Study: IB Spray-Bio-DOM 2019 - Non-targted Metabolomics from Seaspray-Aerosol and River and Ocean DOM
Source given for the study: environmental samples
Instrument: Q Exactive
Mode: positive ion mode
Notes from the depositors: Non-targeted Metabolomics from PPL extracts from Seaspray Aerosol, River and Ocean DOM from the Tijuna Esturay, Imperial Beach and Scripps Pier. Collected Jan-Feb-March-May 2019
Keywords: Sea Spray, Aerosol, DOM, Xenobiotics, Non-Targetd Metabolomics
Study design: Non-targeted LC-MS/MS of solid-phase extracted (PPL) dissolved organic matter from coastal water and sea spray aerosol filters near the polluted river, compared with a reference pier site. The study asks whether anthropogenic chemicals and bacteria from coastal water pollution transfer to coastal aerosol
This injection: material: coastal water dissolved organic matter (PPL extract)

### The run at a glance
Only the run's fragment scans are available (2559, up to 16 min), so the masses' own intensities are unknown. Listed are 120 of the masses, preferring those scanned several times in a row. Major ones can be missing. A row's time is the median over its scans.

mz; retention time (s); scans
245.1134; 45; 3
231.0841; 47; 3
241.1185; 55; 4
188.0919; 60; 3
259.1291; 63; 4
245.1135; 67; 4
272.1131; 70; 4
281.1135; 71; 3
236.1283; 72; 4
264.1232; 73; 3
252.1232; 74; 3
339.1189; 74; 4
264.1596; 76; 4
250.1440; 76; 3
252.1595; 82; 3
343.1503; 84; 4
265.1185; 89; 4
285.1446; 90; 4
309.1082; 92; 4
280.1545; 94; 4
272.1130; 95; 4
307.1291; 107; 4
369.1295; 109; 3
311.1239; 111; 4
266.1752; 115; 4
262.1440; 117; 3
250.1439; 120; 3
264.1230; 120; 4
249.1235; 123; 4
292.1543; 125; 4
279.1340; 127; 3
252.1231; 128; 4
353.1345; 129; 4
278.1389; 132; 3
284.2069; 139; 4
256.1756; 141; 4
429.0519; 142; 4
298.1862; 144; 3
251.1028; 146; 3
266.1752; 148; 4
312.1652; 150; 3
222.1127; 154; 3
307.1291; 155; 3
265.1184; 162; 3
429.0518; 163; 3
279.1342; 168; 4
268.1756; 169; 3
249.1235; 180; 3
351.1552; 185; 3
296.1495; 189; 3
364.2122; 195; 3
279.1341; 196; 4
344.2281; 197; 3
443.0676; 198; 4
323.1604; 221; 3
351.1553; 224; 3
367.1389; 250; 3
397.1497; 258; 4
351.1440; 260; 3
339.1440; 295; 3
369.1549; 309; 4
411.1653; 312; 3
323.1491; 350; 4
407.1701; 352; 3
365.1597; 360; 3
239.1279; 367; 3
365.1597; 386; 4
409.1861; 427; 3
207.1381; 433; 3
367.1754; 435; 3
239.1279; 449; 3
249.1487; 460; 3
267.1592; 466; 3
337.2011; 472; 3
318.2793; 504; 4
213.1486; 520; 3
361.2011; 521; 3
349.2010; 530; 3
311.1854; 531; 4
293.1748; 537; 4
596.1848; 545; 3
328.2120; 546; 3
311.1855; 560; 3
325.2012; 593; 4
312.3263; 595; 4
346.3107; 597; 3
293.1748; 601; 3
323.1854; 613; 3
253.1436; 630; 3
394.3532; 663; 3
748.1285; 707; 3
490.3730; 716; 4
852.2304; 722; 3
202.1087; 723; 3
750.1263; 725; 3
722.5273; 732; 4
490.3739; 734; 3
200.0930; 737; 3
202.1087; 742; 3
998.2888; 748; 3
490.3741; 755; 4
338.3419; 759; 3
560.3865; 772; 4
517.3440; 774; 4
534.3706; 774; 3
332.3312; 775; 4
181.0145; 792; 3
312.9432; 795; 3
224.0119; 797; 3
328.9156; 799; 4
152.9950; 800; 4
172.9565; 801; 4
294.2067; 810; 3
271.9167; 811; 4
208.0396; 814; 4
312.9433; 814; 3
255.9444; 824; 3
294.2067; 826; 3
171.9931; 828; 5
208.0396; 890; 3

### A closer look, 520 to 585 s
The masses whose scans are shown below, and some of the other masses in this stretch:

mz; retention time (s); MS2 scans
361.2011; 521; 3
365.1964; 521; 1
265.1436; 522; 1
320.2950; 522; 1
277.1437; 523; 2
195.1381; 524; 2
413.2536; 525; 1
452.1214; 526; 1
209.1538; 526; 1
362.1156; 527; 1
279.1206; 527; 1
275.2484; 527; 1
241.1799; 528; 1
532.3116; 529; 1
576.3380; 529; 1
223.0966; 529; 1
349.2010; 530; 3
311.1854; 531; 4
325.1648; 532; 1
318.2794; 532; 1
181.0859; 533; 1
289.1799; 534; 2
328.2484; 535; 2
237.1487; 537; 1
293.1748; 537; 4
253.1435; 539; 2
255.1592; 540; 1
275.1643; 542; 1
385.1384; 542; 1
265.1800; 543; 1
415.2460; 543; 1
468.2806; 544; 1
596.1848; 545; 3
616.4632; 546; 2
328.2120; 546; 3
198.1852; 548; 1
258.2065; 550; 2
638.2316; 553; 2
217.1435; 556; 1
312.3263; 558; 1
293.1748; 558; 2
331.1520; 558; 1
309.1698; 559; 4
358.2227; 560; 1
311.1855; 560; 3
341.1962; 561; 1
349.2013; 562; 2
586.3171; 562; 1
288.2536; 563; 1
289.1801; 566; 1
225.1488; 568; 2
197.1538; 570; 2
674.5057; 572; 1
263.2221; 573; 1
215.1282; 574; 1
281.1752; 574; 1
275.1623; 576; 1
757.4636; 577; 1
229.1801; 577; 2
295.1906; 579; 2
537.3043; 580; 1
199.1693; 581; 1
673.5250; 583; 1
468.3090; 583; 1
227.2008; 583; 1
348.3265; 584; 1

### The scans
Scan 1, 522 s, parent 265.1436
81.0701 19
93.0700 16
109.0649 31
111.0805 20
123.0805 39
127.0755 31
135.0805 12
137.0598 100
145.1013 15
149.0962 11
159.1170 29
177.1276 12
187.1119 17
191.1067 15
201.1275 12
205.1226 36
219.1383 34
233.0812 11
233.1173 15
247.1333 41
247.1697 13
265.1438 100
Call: Composition C15H21O4+; not identified further. Confidence 1.00.
Peak formulas, by exact mass: 81.0701: C6H9+ | 93.0700: C7H9+ | 109.0649: C7H9O+ | 111.0805: C7H11O+ | 123.0805: C8H11O+ | 127.0755: C7H11O2+ | 135.0805: C9H11O+ | 137.0598: C8H9O2+ | 145.1013: C11H13+ | 149.0962: C10H13O+ | 159.1170: C12H15+ | 177.1276: C12H17O+ (loss of C3H4O3) | 187.1119: C13H15O+ (loss of C2H6O3) | 191.1067: C12H15O2+ (loss of C3H6O2) | 201.1275: C14H17O+ (loss of CH2O2 + H2O) | 205.1226: C13H17O2+ (loss of C2H4O2) | 219.1383: C14H19O2+ (loss of CH2O2) | 233.1173: C14H17O3+ (loss of CH4O) | 247.1333: C15H19O3+ (loss of H2O) | 265.1438: C15H21O4+ precursor

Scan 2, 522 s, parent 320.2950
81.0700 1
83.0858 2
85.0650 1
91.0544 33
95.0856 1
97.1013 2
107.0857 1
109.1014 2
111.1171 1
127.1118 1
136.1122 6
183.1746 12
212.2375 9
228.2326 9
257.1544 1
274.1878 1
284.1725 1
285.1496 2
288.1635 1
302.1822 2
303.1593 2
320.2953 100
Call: Composition C21H38NO+; not identified further. Confidence 1.00.
Peak formulas, by exact mass: 83.0858: C6H11+ | 91.0544: C7H7+ | 95.0856: C7H11+ | 97.1013: C7H13+ | 109.1014: C8H13+ | 127.1118: C8H15O+ | 136.1122: C9H14N+ | 183.1746: C12H23O+ | 212.2375: C14H30N+ | 228.2326: C14H30NO+ (loss of C7H8) | 320.2953: C21H38NO+ precursor

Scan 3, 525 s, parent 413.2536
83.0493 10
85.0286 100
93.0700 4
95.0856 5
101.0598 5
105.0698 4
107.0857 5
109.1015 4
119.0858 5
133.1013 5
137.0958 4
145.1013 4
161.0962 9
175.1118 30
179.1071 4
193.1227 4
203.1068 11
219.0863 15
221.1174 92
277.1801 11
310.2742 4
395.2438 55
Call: Tentative composition C22H37O7+. Confidence 0.80.
Peak formulas, by exact mass: 83.0493: C5H7O+ | 85.0286: C4H5O2+ | 95.0856: C7H11+ | 101.0598: C5H9O2+ | 107.0857: C8H11+ | 119.0858: C9H11+ | 133.1013: C10H13+ | 145.1013: C11H13+ | 161.0962: C11H13O+ | 175.1118: C12H15O+ | 203.1068: C13H15O2+ | 219.0863: C9H15O6+ | 221.1174: C13H17O3+ | 277.1801: C17H25O3+ | 395.2438: C22H35O6+ (loss of H2O)

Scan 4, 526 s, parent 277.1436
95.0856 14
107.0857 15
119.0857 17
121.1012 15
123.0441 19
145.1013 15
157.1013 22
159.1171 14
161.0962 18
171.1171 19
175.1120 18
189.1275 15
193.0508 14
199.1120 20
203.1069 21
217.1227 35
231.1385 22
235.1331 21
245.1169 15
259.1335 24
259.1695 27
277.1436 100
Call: Composition C16H21O4+; not identified further. Confidence 0.99.
Peak formulas, by exact mass: 95.0856: C7H11+ | 107.0857: C8H11+ | 119.0857: C9H11+ | 121.1012: C9H13+ | 123.0441: C7H7O2+ | 145.1013: C11H13+ | 157.1013: C12H13+ | 159.1171: C12H15+ | 161.0962: C11H13O+ | 171.1171: C13H15+ | 175.1120: C12H15O+ | 189.1275: C13H17O+ (loss of C3H4O3) | 199.1120: C14H15O+ (loss of C2H6O3) | 203.1069: C13H15O2+ (loss of C3H6O2) | 217.1227: C14H17O2+ (loss of C2H4O2) | 231.1385: C15H19O2+ (loss of CH2O2) | 235.1331: C14H19O3+ (loss of C2H2O) | 245.1169: C15H17O3+ (loss of CH4O) | 259.1335: C16H19O3+ (loss of H2O) | 277.1436: C16H21O4+ precursor

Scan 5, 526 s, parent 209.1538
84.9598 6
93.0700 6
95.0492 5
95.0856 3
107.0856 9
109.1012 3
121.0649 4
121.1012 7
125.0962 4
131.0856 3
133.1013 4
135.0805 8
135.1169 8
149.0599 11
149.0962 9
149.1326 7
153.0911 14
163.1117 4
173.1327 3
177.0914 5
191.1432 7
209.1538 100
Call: Composition C13H21O2+; not identified further. Confidence 1.00.
Peak formulas, by exact mass: 93.0700: C7H9+ | 95.0492: C6H7O+ | 95.0856: C7H11+ | 107.0856: C8H11+ | 109.1012: C8H13+ | 121.0649: C8H9O+ (loss of C5H12O) | 121.1012: C9H13+ (loss of C4H8O2) | 125.0962: C8H13O+ (loss of C5H8O) | 131.0856: C10H11+ | 133.1013: C10H13+ (loss of C3H8O2) | 135.0805: C9H11O+ (loss of C4H10O) | 135.1169: C10H15+ (loss of C3H6O2) | 149.0962: C10H13O+ (loss of C3H8O) | 149.1326: C11H17+ (loss of C2H4O2) | 153.0911: C9H13O2+ (loss of C4H8) | 163.1117: C11H15O+ (loss of C2H6O) | 173.1327: C13H17+ (loss of 2 H2O) | 191.1432: C13H19O+ (loss of H2O) | 209.1538: C13H21O2+ precursor

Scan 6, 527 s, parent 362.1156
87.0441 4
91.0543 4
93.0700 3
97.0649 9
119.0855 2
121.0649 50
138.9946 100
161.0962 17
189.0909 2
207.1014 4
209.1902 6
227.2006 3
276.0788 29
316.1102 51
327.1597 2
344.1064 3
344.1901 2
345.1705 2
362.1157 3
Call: Level 2: bezafibrate | C19H20ClNO4 | [M+H]+ | CC(C)(Oc1ccc(CCNC(=O)c2ccc(Cl)cc2)cc1)C(=O)O.
Peak formulas, by exact mass: 87.0441: C4H7O2+ from *C(C)(C)C(=O)O | 121.0649: C8H9O+ | 138.9946: C7H4ClO+ from *C(=O)c1ccc(Cl)cc1 | 161.0962: C11H13O+ | 207.1014: C12H15O3+ from *CCc1ccc(OC(C)(C)C(=O)O)cc1 | 276.0788: C15H15ClNO2+ from *Oc1ccc(CCNC(=O)c2ccc(Cl)cc2)cc1 | 316.1102: C18H19ClNO2+ (loss of CH2O2) | 362.1157: C19H21ClNO4+ precursor

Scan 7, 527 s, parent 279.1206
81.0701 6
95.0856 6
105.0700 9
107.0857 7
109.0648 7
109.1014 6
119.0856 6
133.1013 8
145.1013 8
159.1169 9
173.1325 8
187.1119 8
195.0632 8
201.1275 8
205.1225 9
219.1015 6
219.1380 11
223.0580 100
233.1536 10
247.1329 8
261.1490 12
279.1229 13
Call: Tentative composition C13H20NaO5+. Confidence 0.78.
Peak formulas, by exact mass: 81.0701: C6H9+ | 95.0856: C7H11+ | 105.0700: C8H9+ | 107.0857: C8H11+ | 109.0648: C7H9O+ | 109.1014: C8H13+ | 119.0856: C9H11+ | 133.1013: C10H13+ | 145.1013: C11H13+ | 159.1169: C12H15+ | 187.1119: C13H15O+ | 195.0632: C8H12NaO4+ (loss of C5H8O) | 205.1225: C13H17O2+ | 219.1015: C13H15O3+ | 223.0580: C9H12NaO5+ (loss of C4H8) | 279.1229: C13H20NaO5+ precursor

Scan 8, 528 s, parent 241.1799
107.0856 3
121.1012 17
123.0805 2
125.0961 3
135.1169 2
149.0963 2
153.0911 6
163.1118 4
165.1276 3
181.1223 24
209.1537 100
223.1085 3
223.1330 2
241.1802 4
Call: Composition C14H25O3+; not identified further. Confidence 1.00.
Peak formulas, by exact mass: 121.1012: C9H13+ | 153.0911: C9H13O2+ (loss of C5H12O) | 181.1223: C11H17O2+ (loss of C3H8O) | 209.1537: C13H21O2+ (loss of CH4O) | 241.1802: C14H25O3+ precursor

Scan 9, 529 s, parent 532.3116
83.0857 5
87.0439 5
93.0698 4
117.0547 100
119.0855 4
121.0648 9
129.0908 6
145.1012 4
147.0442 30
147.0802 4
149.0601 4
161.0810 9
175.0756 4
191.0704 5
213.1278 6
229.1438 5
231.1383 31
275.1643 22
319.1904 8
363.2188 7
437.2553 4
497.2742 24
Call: C26H46NO10+; most likely C26H42O10 as [M+NH4]+. No structure assigned. Confidence 0.93.
Peak formulas, by exact mass: 83.0857: C6H11+ | 87.0439: C4H7O2+ | 93.0698: C7H9+ | 117.0547: C5H9O3+ | 121.0648: C8H9O+ | 129.0908: C7H13O2+ | 147.0442: C9H7O2+ | 147.0802: C10H11O+ | 149.0601: C9H9O2+ | 161.0810: C7H13O4+ | 191.0704: C11H11O3+ | 213.1278: C15H17O+ | 229.1438: C12H21O4+ | 231.1383: C15H19O2+ | 275.1643: C17H23O3+ | 497.2742: C26H41O9+ (loss of H2O + NH3)

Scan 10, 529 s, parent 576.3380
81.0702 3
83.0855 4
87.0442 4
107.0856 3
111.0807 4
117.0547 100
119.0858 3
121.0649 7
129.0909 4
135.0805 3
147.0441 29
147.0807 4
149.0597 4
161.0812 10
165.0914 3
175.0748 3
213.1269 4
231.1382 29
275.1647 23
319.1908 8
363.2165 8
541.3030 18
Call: C28H50NO11+; most likely C28H46O11 as [M+NH4]+. No structure assigned. Confidence 0.95.
Peak formulas, by exact mass: 83.0855: C6H11+ | 111.0807: C7H11O+ | 117.0547: C5H9O3+ | 121.0649: C8H9O+ | 129.0909: C7H13O2+ | 147.0441: C9H7O2+ | 147.0807: C10H11O+ | 161.0812: C7H13O4+ | 213.1269: C15H17O+ | 231.1382: C15H19O2+ | 275.1647: C17H23O3+ | 541.3030: C28H45O10+ (loss of H2O + NH3)

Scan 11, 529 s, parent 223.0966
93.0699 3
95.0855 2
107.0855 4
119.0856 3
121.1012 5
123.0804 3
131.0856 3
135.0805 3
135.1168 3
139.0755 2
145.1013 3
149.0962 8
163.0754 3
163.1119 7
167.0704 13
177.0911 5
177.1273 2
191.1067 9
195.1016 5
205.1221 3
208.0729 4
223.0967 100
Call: Composition C12H15O4+; not identified further. Confidence 1.00.
Peak formulas, by exact mass: 93.0699: C7H9+ | 95.0855: C7H11+ | 107.0855: C8H11+ | 119.0856: C9H11+ | 121.1012: C9H13+ | 123.0804: C8H11O+ | 131.0856: C10H11+ (loss of C2H4O4) | 135.0805: C9H11O+ (loss of C3H4O3) | 135.1168: C10H15+ (loss of C2O4) | 139.0755: C8H11O2+ (loss of C4H4O2) | 145.1013: C11H13+ (loss of CH2O4) | 149.0962: C10H13O+ (loss of C2H2O3) | 163.0754: C10H11O2+ (loss of C2H4O2) | 167.0704: C9H11O3+ (loss of C3H4O) | 177.0911: C11H13O2+ (loss of CH2O2) | 195.1016: C11H15O3+ (loss of CO) | 208.0729: C11H12O4+• | 223.0967: C12H15O4+ precursor

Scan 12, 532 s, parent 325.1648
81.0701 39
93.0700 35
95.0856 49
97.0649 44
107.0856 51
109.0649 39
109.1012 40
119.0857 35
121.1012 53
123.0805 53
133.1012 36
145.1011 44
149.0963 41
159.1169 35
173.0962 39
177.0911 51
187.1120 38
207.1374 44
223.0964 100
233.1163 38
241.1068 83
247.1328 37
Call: C17H25O6+; most likely C17H24O6 as [M+H]+. No structure assigned. Confidence 0.83.
Peak formulas, by exact mass: 81.0701: C6H9+ | 93.0700: C7H9+ | 95.0856: C7H11+ | 97.0649: C6H9O+ | 107.0856: C8H11+ | 109.0649: C7H9O+ | 109.1012: C8H13+ | 119.0857: C9H11+ | 121.1012: C9H13+ | 123.0805: C8H11O+ | 133.1012: C10H13+ | 145.1011: C11H13+ | 149.0963: C10H13O+ | 159.1169: C12H15+ | 173.0962: C12H13O+ | 177.0911: C11H13O2+ | 187.1120: C13H15O+ | 207.1374: C13H19O2+ | 223.0964: C12H15O4+ | 241.1068: C12H17O5+ (loss of C5H8O) | 247.1328: C15H19O3+ (loss of C2H6O3)
Candidates for C17H24O6 [M+H]+, with the chance of each: CC1CCC2C3(CCC(=O)O3)COC3OC4(C)CCC1C32OO4 15% | COC(=O)C1=C(C)C2CCC(C)C3CCC4(C)OOC23C(O1)O4 4% | something else 81%

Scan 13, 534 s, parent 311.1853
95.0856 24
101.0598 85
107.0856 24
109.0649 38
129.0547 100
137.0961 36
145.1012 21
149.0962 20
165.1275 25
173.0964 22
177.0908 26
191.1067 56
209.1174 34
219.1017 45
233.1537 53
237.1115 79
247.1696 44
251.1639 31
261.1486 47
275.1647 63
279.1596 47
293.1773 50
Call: C17H27O5+; most likely C17H26O5 as [M+H]+. No structure assigned. Confidence 0.72.
Peak formulas, by exact mass: 95.0856: C7H11+ | 101.0598: C5H9O2+ | 107.0856: C8H11+ | 109.0649: C7H9O+ | 129.0547: C6H9O3+ | 137.0961: C9H13O+ | 145.1012: C11H13+ | 149.0962: C10H13O+ | 165.1275: C11H17O+ | 177.0908: C11H13O2+ | 191.1067: C12H15O2+ | 209.1174: C12H17O3+ | 233.1537: C15H21O2+ (loss of C2H6O3) | 237.1115: C13H17O4+ (loss of C4H10O) | 247.1696: C16H23O2+ (loss of CH2O2 + H2O) | 251.1639: C15H23O3+ (loss of C2H4O2) | 261.1486: C16H21O3+ | 275.1647: C17H23O3+ (loss of 2 H2O) | 279.1596: C16H23O4+ (loss of CH4O)

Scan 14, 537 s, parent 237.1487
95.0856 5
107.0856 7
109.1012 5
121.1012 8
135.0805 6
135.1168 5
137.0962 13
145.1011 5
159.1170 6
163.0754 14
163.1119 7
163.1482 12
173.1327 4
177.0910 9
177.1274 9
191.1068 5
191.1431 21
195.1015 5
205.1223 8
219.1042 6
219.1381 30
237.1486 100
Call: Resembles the [M+H-H2O]+ spectrum of Walleminone (C=C1CC(O)C(O)C(C)C(=O)CC2C1CC2(C)C, m/z 235.1693); the precursor differs by +O -CH2. Ion formula C14H21O3+. Treat the relationship as a lead only.
Peak formulas, by exact mass: 95.0856: C7H11+ | 107.0856: C8H11+ | 109.1012: C8H13+ | 121.1012: C9H13+ | 135.0805: C9H11O+ | 135.1168: C10H15+ | 137.0962: C9H13O+ | 145.1011: C11H13+ (loss of C3H8O3) | 159.1170: C12H15+ (loss of C2H6O3) | 163.0754: C10H11O2+ (loss of C4H10O) | 163.1119: C11H15O+ (loss of C3H6O2) | 163.1482: C12H19+ (loss of C2H2O3) | 173.1327: C13H17+ (loss of CH2O2 + H2O) | 177.0910: C11H13O2+ (loss of C3H8O) | 177.1274: C12H17O+ (loss of C2H4O2) | 191.1431: C13H19O+ (loss of CH2O2) | 219.1381: C14H19O2+ (loss of H2O) | 237.1486: C14H21O3+ precursor

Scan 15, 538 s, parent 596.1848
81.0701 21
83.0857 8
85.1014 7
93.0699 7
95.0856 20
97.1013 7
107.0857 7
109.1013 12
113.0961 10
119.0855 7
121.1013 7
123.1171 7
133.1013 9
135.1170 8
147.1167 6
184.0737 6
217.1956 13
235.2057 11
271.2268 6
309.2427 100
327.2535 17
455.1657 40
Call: Mass differences fit C2H8NO4P to 455.1657. Small ions: 147.1167 C11H15+, 135.1170 C10H15+, 133.1013 C10H13+, 123.1171 C9H15+, 121.1013 C9H13+, 119.0855 C9H11+, 113.0961 C7H13O+, 109.1013 C8H13+, 107.0857 C8H11+, 97.1013 C7H13+, 95.0856 C7H11+, 93.0699 C7H9+, 85.1014 C6H13+, 83.0857 C6H11+, 81.0701 C6H9+.

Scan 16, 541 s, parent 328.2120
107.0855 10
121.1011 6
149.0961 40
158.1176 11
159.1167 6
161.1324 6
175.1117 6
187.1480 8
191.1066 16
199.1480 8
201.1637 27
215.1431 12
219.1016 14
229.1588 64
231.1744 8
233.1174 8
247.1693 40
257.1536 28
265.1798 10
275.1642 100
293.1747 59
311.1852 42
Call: Composition C17H30NO5+; not identified further. Confidence 1.00.
Peak formulas, by exact mass: 107.0855: C8H11+ | 121.1011: C9H13+ | 149.0961: C10H13O+ | 158.1176: C8H16NO2+ | 159.1167: C12H15+ | 161.1324: C12H17+ | 175.1117: C12H15O+ | 187.1480: C14H19+ | 199.1480: C15H19+ | 201.1637: C15H21+ | 215.1431: C15H19O+ | 229.1588: C16H21O+ | 231.1744: C16H23O+ | 233.1174: C14H17O3+ | 247.1693: C16H23O2+ | 257.1536: C17H21O2+ | 265.1798: C16H25O3+ (loss of CH5NO2) | 275.1642: C17H23O3+ (loss of 2 H2O + NH3) | 293.1747: C17H25O4+ (loss of H2O + NH3) | 311.1852: C17H27O5+ (loss of NH3)

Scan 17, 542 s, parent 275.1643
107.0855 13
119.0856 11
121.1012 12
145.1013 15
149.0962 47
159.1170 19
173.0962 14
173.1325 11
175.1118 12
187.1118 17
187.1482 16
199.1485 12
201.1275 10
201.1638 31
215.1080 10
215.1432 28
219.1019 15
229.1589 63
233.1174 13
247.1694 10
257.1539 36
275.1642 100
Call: Composition C17H23O3+; not identified further. Confidence 1.00.
Peak formulas, by exact mass: 107.0855: C8H11+ | 119.0856: C9H11+ | 121.1012: C9H13+ | 145.1013: C11H13+ | 149.0962: C10H13O+ | 159.1170: C12H15+ | 173.0962: C12H13O+ | 173.1325: C13H17+ | 175.1118: C12H15O+ | 187.1118: C13H15O+ (loss of C4H8O2) | 187.1482: C14H19+ (loss of C3H4O3) | 199.1485: C15H19+ (loss of C2H4O3) | 201.1275: C14H17O+ (loss of C3H6O2) | 201.1638: C15H21+ (loss of C2H2O3) | 215.1432: C15H19O+ (loss of C2H4O2) | 219.1019: C13H15O3+ (loss of C4H8) | 229.1589: C16H21O+ (loss of CH2O2) | 233.1174: C14H17O3+ (loss of C3H6) | 247.1694: C16H23O2+ (loss of CO) | 257.1539: C17H21O2+ (loss of H2O) | 275.1642: C17H23O3+ precursor

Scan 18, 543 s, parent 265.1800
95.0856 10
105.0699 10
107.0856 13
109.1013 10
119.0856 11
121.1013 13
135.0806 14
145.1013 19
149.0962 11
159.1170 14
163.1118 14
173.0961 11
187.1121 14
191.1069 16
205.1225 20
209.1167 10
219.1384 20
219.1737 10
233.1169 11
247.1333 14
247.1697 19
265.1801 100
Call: Composition C16H25O3+; not identified further. Confidence 0.99.
Peak formulas, by exact mass: 95.0856: C7H11+ | 105.0699: C8H9+ | 107.0856: C8H11+ | 109.1013: C8H13+ | 119.0856: C9H11+ | 121.1013: C9H13+ | 135.0806: C9H11O+ | 145.1013: C11H13+ | 149.0962: C10H13O+ | 159.1170: C12H15+ | 163.1118: C11H15O+ | 187.1121: C13H15O+ | 191.1069: C12H15O2+ (loss of C4H10O) | 205.1225: C13H17O2+ (loss of C3H8O) | 209.1167: C12H17O3+ (loss of C4H8) | 219.1384: C14H19O2+ (loss of C2H6O) | 219.1737: C15H23O+ (loss of CH2O2) | 247.1697: C16H23O2+ (loss of H2O) | 265.1801: C16H25O3+ precursor

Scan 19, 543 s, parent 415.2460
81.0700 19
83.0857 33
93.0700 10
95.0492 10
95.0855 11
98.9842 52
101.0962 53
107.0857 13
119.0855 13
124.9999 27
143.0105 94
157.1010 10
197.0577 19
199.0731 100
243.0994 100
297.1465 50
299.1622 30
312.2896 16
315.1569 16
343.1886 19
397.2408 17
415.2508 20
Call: C18H39O8P, [M+H]+: CCCCOCCOP(=O)(OCCOCCCC)OCCOCCC(C)O or an isomer (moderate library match).
Peak formulas, by exact mass: 81.0700: C6H9+ | 83.0857: C6H11+ | 98.9842: H4O4P+ | 101.0962: C6H13O+ | 124.9999: C2H6O4P+ | 143.0105: C2H8O5P+ | 197.0577: C6H14O5P+ | 199.0731: C6H16O5P+ | 243.0994: C8H20O6P+ | 297.1465: C12H26O6P+ | 299.1622: C12H28O6P+ | 315.1569: C12H28O7P+ | 343.1886: C14H32O7P+ (loss of C4H8O) | 415.2508: C18H40O8P+ precursor

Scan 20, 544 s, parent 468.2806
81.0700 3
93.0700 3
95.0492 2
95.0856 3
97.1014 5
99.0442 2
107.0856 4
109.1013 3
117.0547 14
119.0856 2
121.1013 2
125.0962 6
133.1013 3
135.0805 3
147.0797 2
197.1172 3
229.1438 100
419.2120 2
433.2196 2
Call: Composition C21H42NO10+; not identified further. Another ion of the same compound would help confirm this. Confidence 0.92.
Peak formulas, by exact mass: 97.1014: C7H13+ | 107.0856: C8H11+ | 117.0547: C5H9O3+ | 125.0962: C8H13O+ | 229.1438: C12H21O4+

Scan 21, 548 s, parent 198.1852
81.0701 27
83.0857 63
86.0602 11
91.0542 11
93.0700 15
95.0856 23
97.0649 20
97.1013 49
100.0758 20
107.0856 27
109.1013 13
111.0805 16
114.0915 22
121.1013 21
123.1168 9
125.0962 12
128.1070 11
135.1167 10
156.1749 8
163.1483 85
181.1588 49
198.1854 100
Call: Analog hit: 3-hydroxylauric acid | CCCCCCCCCC(O)CC(=O)O | [M+H-H2O]+ | delta -0.9840 | +HN -O. Ion formula C12H24NO+. Reads as O replaced by NH (such as acid to amide).
Peak formulas, by exact mass: 81.0701: C6H9+ | 83.0857: C6H11+ | 86.0602: C4H8NO+ | 93.0700: C7H9+ | 95.0856: C7H11+ | 97.0649: C6H9O+ | 97.1013: C7H13+ | 100.0758: C5H10NO+ (loss of C7H14) | 107.0856: C8H11+ | 109.1013: C8H13+ (loss of C4H11NO) | 111.0805: C7H11O+ (loss of C5H13N) | 114.0915: C6H12NO+ (loss of C6H12) | 121.1013: C9H13+ | 123.1168: C9H15+ (loss of C3H9NO) | 125.0962: C8H13O+ (loss of C4H11N) | 128.1070: C7H14NO+ (loss of C5H10) | 135.1167: C10H15+ | 163.1483: C12H19+ (loss of H2O + NH3) | 181.1588: C12H21O+ (loss of NH3) | 198.1854: C12H24NO+ precursor

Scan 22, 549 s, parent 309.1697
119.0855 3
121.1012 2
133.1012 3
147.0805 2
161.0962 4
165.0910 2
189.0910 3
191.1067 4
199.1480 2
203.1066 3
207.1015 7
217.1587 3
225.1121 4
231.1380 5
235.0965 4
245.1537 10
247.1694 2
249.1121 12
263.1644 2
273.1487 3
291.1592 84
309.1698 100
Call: C17H25O5+; most likely C17H24O5 as [M+H]+. No structure assigned. Confidence 0.99.
Peak formulas, by exact mass: 161.0962: C11H13O+ | 189.0910: C12H13O2+ | 191.1067: C12H15O2+ | 203.1066: C13H15O2+ | 207.1015: C12H15O3+ | 225.1121: C12H17O4+ (loss of C5H8O) | 231.1380: C15H19O2+ (loss of C2H6O3) | 235.0965: C13H15O4+ (loss of C4H10O) | 245.1537: C16H21O2+ (loss of CH2O2 + H2O) | 249.1121: C14H17O4+ (loss of C3H8O) | 291.1592: C17H23O4+ (loss of H2O) | 309.1698: C17H25O5+ precursor

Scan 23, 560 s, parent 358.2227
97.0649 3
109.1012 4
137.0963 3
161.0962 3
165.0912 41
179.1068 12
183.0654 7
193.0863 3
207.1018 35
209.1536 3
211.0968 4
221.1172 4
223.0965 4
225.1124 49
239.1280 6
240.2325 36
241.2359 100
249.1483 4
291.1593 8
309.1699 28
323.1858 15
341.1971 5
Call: Composition C18H32NO6+; not identified further. Confidence 1.00.
Peak formulas, by exact mass: 165.0912: C10H13O2+ | 179.1068: C11H15O2+ | 183.0654: C9H11O4+ | 225.1124: C12H17O4+ | 239.1280: C13H19O4+ | 240.2325: C15H30NO+ | 291.1593: C17H23O4+ | 309.1699: C17H25O5+ | 323.1858: C18H27O5+ (loss of H2O + NH3) | 341.1971: C18H29O6+ (loss of NH3)

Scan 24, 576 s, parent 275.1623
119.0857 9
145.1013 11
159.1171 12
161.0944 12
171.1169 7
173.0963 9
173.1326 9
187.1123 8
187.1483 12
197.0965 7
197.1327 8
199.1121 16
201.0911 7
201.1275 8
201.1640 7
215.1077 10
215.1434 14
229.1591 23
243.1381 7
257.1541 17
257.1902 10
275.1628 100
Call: Tentative composition C15H24NaO3+. Another ion of the same compound would help confirm this. Confidence 0.74.
Peak formulas, by exact mass: 119.0857: C9H11+ | 145.1013: C11H13+ | 159.1171: C12H15+ | 161.0944: C9H14NaO+ | 171.1169: C13H15+ | 173.0963: C12H13O+ | 173.1326: C13H17+ | 187.1123: C13H15O+ | 187.1483: C14H19+ | 197.1327: C15H17+ | 201.1275: C14H17O+ | 201.1640: C15H21+ | 215.1434: C15H19O+ | 275.1628: C15H24NaO3+ precursor

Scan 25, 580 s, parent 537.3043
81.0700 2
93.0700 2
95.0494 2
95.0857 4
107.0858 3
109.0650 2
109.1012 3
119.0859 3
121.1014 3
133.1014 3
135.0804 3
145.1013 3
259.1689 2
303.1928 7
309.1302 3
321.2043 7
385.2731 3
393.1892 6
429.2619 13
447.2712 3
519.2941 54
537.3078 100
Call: Mass differences fit H2O to 519.2941. Candidate ion formulas, none certain: C27H46NaO9+ 0.86. If right, neutral C27H46O9, [M+Na]+. Assuming C27H46NaO9+: fragment formulas: 519.2941 C27H44NaO8+, 447.2712 C24H40NaO6+, 429.2619 C24H38NaO5+, 393.1892 C19H30NaO7+, 385.2731 C25H37O3+, 321.2043 C17H30NaO4+, 309.1302 C14H22NaO6+, 303.1928 C17H28NaO3+, 259.1689 C17H23O2+, 145.1013 C11H13+, 135.0804 C9H11O+, 133.1014 C10H13+, 121.1014 C9H13+, 119.0859 C9H11+, 109.1012 C8H13+, 109.0650 C7H9O+, 107.0858 C8H11+, 95.0857 C7H11+, 95.0494 C6H7O+, 93.0700 C7H9+, 81.0700 C6H9+.

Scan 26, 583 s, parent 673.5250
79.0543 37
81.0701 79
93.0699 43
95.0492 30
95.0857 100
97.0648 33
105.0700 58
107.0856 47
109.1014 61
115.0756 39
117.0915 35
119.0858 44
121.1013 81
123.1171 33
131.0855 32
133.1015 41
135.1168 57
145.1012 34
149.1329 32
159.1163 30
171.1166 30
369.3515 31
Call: Candidate ion formulas, none certain: C38H73O9+ 0.85. If right, neutral C38H72O9, [M+H]+. Assuming C38H73O9+: fragment formulas: 369.3515 C27H45+, 171.1166 C13H15+, 159.1163 C12H15+, 149.1329 C11H17+, 145.1012 C11H13+, 135.1168 C10H15+, 133.1015 C10H13+, 131.0855 C10H11+, 123.1171 C9H15+, 121.1013 C9H13+, 119.0858 C9H11+, 117.0915 C6H13O2+, 115.0756 C6H11O2+, 109.1014 C8H13+, 107.0856 C8H11+, 105.0700 C8H9+, 97.0648 C6H9O+, 95.0857 C7H11+, 95.0492 C6H7O+, 93.0699 C7H9+, 81.0701 C6H9+, 79.0543 C6H7+.

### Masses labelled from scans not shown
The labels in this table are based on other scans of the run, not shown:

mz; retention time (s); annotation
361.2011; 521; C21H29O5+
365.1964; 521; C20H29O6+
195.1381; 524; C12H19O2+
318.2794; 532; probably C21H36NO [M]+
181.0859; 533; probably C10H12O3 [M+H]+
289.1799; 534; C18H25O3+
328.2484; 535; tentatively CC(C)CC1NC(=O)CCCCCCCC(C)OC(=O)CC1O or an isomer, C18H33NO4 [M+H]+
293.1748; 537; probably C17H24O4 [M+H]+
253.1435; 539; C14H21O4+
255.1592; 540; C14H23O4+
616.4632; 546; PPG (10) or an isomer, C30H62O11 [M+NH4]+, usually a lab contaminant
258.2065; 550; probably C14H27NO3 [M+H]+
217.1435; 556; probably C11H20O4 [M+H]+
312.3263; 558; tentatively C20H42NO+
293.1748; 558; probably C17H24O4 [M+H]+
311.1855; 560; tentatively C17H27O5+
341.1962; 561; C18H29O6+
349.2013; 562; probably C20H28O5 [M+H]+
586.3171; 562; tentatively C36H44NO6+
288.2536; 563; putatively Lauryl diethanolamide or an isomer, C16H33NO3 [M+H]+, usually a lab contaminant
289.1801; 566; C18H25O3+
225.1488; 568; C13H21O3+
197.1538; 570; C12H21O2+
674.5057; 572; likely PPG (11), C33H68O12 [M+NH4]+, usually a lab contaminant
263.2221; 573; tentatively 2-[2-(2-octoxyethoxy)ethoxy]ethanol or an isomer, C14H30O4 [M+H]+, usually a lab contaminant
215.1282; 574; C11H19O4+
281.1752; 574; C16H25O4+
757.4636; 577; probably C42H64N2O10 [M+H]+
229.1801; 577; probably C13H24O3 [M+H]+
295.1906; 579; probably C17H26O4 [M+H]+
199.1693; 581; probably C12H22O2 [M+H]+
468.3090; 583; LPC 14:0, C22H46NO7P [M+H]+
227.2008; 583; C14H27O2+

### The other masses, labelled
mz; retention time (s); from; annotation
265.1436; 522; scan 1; C15H21O4+
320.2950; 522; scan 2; C21H38NO+
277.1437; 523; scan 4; C16H21O4+
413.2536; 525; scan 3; tentatively C22H37O7+
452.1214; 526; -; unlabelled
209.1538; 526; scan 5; C13H21O2+
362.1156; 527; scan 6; putatively bezafibrate, C19H20ClNO4 [M+H]+
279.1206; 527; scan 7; tentatively C13H20NaO5+
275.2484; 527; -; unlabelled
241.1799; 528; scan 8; C14H25O3+
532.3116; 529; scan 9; probably C26H42O10 [M+NH4]+
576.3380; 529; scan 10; probably C28H46O11 [M+NH4]+
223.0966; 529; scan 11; C12H15O4+
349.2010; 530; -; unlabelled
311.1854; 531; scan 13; probably C17H26O5 [M+H]+
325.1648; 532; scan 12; probably C17H24O6 [M+H]+
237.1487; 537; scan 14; C14H21O3+
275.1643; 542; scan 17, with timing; probably [M+H-H2O]+ of the molecule that gives 293.1748 (C17H24O4)
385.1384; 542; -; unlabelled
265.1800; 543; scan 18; C16H25O3+
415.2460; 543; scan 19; tentatively CCCCOCCOP(=O)(OCCOCCCC)OCCOCCC(C)O or an isomer, C18H39O8P [M+H]+, usually a lab contaminant
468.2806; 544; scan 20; probably C21H42NO10+
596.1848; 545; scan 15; unlabelled
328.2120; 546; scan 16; C17H30NO5+
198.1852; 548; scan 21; C12H24NO+
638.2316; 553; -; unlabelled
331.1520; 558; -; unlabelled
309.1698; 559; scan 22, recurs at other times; probably C17H24O5 [M+H]+ (perhaps background, or a peak's tail)
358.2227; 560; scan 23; C18H32NO6+
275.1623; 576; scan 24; tentatively C15H24NaO3+
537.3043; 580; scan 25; unlabelled
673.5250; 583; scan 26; unlabelled
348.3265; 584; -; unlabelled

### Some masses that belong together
- At 537 s, 2 masses probably come from one molecule, C17H24O4: 293.1748 [M+H]+ and 275.1643 [M+H-H2O]+.